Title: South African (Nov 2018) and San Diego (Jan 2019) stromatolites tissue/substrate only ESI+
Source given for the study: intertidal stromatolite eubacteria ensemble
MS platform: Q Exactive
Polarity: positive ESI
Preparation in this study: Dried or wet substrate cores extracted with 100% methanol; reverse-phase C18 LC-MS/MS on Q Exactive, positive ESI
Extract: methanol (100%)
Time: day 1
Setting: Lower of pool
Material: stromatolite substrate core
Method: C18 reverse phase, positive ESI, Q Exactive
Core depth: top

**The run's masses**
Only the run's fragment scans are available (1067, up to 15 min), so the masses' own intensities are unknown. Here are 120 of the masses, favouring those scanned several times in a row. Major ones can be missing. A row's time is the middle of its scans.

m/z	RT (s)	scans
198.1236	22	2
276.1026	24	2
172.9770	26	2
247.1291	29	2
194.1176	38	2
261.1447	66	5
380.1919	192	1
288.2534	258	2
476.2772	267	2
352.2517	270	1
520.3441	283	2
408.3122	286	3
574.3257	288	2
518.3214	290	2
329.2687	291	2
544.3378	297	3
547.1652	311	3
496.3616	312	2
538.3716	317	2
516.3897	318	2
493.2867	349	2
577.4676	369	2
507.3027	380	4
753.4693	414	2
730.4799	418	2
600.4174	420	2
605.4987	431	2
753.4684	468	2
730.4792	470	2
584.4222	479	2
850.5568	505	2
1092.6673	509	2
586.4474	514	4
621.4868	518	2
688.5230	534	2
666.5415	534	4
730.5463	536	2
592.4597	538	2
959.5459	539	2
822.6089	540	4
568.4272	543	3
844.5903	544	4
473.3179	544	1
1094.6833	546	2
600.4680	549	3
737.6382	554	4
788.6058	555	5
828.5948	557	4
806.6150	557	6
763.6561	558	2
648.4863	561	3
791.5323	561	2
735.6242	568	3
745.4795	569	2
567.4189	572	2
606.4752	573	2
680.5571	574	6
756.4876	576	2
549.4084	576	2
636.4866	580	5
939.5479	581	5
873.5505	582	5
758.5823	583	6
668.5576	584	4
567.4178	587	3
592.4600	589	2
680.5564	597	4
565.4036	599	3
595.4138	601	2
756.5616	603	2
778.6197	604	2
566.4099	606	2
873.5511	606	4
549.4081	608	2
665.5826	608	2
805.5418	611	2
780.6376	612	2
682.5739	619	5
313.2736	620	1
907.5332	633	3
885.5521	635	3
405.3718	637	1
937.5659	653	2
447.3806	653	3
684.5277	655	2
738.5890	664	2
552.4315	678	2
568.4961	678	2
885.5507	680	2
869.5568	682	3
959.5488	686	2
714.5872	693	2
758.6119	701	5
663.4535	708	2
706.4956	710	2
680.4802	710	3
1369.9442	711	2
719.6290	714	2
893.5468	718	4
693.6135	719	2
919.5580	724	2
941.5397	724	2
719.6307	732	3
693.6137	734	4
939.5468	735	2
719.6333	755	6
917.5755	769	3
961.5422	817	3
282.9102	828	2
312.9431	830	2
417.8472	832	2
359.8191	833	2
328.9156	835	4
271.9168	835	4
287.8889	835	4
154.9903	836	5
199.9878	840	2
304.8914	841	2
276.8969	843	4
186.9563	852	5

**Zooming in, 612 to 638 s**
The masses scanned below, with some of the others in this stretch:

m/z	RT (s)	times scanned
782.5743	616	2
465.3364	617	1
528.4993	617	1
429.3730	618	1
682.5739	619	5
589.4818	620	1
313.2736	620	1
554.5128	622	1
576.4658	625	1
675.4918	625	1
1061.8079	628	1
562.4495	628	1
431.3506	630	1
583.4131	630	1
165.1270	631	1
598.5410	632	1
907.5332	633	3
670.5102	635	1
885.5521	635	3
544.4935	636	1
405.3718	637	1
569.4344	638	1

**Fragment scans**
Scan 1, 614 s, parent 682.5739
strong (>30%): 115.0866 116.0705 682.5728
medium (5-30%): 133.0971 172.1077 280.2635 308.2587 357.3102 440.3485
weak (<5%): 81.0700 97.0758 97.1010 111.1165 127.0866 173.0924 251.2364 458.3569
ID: Ion C39H76N3O6+, likely [M+H]+ of C39H75N3O6; structure open.
Candidates for C39H75N3O6 [M+H]+, with the chance of each:
CC(C)CCCCCCCCCCCC(=O)OC(CCCCCCCCCCCC(C)C)CC(=O)NCC(=O)NC(CCCN)C(=O)O (in silico) (21%)
other (79%)

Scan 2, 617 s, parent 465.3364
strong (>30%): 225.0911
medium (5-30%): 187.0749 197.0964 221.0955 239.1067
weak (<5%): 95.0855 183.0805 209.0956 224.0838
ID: Ion formula probably C31H45O3+.
Candidates, with the chance of each:
CC(C)=CCCC(C)CCCC(C)CCCC(C)=CCC12OC1(C)C(=O)c1ccccc1C2=O as [M+H]+ (in silico) (10%)
CC(=CC(O)C12OC1(C)C(=O)c1ccccc1C2=O)CCCC(C)CCCC(C)CCCC(C)C as [M+H-H2O]+ (3%)
other (87%)

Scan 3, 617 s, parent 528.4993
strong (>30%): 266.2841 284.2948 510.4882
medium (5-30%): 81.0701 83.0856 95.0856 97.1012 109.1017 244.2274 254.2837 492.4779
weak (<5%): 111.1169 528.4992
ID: Ion C32H66NO4+, likely [M+H]+ of C32H65NO4; structure open.

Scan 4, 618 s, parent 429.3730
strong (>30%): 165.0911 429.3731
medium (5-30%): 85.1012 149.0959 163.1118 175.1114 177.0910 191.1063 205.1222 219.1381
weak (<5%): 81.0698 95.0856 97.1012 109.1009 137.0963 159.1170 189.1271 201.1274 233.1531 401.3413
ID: Ion formula C29H49O2+; adduct and structure open.

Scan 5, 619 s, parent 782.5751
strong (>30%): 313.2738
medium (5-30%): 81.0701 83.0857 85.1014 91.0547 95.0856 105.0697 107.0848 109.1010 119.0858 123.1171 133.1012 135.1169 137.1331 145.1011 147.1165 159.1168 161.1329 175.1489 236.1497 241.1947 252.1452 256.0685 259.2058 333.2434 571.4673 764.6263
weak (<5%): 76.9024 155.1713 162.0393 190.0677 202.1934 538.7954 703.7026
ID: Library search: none. No confident formula. By mass alone: 161.1329 C12H17+, 147.1165 C11H15+, 109.1010 C8H13+, 95.0856 C7H11+, 81.0701 C6H9+.

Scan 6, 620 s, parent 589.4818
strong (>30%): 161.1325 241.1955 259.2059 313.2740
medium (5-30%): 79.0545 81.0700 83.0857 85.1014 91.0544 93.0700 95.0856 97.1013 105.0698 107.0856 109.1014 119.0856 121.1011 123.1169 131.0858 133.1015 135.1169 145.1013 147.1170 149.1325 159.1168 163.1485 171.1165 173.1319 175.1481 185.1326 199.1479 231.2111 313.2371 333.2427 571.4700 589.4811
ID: Ion C37H65O5+, likely [M+H]+ of C37H64O5; structure open.

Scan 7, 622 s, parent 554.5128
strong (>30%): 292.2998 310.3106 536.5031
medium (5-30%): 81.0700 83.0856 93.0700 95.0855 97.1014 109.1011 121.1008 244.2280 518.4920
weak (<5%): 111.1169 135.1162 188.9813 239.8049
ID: A weak lead: Cer 34:1;O3, C34H67NO4, [M+H]+.

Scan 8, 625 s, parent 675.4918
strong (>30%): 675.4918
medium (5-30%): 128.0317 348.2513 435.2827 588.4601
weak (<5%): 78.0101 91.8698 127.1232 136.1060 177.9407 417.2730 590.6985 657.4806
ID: Ion C37H68N2NaO7+, likely [M+Na]+ of C37H68N2O7; structure open.
Candidates for C37H68N2O7 [M+Na]+, with the chance of each:
CC(C)CCCCCCCC=CCCC(=O)OC(CCCCCCCCCCCC(C)C)CC(=O)NCC(=O)NC(CO)C(=O)O (48%)
CCCCCC=CCCCCCCCC(=O)OC(CCCCCCCC)CCCCCCCC(=O)NCC(=O)NC(CO)C(=O)O (12%)
other (40%)

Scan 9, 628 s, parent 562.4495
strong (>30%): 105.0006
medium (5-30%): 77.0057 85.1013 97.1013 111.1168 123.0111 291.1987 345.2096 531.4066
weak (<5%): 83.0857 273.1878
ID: Ion C31H64NO5S+, likely [M+NH4]+ of C31H60O5S; structure open. Likely class: Carboxylic acids and derivatives.

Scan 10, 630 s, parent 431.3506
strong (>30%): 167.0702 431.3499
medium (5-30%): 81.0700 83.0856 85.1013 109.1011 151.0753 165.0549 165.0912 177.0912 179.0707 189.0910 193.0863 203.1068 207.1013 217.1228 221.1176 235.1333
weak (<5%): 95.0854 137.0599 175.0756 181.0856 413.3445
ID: Ion C28H47O3+, likely [M+H]+ of C28H46O3; structure open.
Candidates for C28H46O3 [M+H]+, with the chance of each:
CC(=CCC1=C(O)C(C)=C(C)C(=O)C1=O)CCCC(C)CCCC(C)CCCC(C)C (25%)
CC1=C(C)C2=C(CCC(C)(CCCC(C)CCCC(C)CCCC(C)C)O2)C(=O)C1=O (19%)
2-hexadecyl-2,7,8-trimethyl-3,4-dihydrochromene-5,6-dione, CCCCCCCCCCCCCCCCC1(C)CCC2=C(O1)C(C)=C(C)C(=O)C2=O (3%)
other (53%)

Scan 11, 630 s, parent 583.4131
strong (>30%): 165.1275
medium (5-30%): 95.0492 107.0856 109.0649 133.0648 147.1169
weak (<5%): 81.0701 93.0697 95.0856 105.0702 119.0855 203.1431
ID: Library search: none. Formula candidates: C33H60O6P+, score 0.40; C40H55O3+, score 0.40. By mass alone: 165.1275 C11H17O+, 147.1169 C11H15+, 109.0649 C7H9O+, 107.0856 C8H11+, 95.0492 C6H7O+.

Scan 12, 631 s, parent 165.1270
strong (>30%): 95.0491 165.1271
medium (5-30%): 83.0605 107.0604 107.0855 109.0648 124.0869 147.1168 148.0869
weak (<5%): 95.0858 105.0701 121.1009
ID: Ion formula C11H17O+; adduct and structure open.

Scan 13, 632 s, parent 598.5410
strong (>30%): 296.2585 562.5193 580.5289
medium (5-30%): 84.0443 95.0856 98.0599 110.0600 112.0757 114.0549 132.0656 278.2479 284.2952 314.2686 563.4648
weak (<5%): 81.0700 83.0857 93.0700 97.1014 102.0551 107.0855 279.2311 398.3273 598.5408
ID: A weak lead: Cer 36:1;O4, C36H71NO5, [M+H]+.

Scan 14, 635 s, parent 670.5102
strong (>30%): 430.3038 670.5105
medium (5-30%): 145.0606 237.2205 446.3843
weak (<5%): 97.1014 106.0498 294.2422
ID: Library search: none. No confident formula. By mass alone: 145.0606 C5H9N2O3+, 106.0498 C3H8NO3+.

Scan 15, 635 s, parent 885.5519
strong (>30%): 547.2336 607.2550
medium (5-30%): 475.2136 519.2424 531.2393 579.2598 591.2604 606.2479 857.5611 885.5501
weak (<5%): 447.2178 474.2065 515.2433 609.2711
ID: [M+H]+ of C55H72N4O6; a weak lead is Pheophytin-b, C=Cc1c(C)c2cc3nc(c4c5[nH]c(cc6nc(cc1[nH]2)C(C=O)=C6CC)c(C)c5C(=O)C4C(=O)OC)C(CCC(=O)OCC=C(C)CCCC(C)CCCC(C)CCCC(C)C)C3C or something close to it.

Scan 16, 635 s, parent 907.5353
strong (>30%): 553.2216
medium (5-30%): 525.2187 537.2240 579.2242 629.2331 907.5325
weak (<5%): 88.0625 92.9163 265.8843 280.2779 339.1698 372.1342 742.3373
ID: Appears at about the same time as scan 15, and the two masses fit one molecule, C55H72N4O6, as [M+H]+ there and [M+Na]+ here. So this ion is probably C55H72N4NaO6+.

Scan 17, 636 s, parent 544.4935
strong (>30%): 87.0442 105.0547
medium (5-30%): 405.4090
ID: Ion formula probably C32H66NO5+.

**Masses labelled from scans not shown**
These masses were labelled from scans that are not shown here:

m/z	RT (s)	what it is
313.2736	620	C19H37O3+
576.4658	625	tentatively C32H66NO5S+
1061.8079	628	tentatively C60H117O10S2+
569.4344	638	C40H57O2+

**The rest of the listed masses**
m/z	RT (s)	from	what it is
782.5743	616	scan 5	not assigned
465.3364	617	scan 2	tentatively C31H45O3+
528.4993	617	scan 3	probably C32H65NO4 [M+H]+
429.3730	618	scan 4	C29H49O2+
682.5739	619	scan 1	probably C39H75N3O6 [M+H]+
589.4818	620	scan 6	probably C37H64O5 [M+H]+
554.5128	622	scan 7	tentatively Cer 34:1;O3, C34H67NO4 [M+H]+
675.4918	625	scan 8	probably C37H68N2O7 [M+Na]+
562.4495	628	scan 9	probably C31H60O5S [M+NH4]+
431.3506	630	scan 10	probably C28H46O3 [M+H]+
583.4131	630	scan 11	not assigned
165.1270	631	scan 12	C11H17O+
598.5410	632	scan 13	tentatively Cer 36:1;O4, C36H71NO5 [M+H]+
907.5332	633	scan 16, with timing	probably [M+Na]+ of the molecule that gives 885.5521 (tentatively Pheophytin-b or an isomer)
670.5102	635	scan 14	not assigned
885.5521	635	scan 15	tentatively Pheophytin-b or an isomer, C55H72N4O6 [M+H]+
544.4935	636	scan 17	tentatively C32H66NO5+
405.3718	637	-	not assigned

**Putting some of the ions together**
- At 635 s, 2 masses probably come from one molecule, tentatively Pheophytin-b or an isomer (C55H72N4O6): 885.5521 [M+H]+ and 907.5332 [M+Na]+.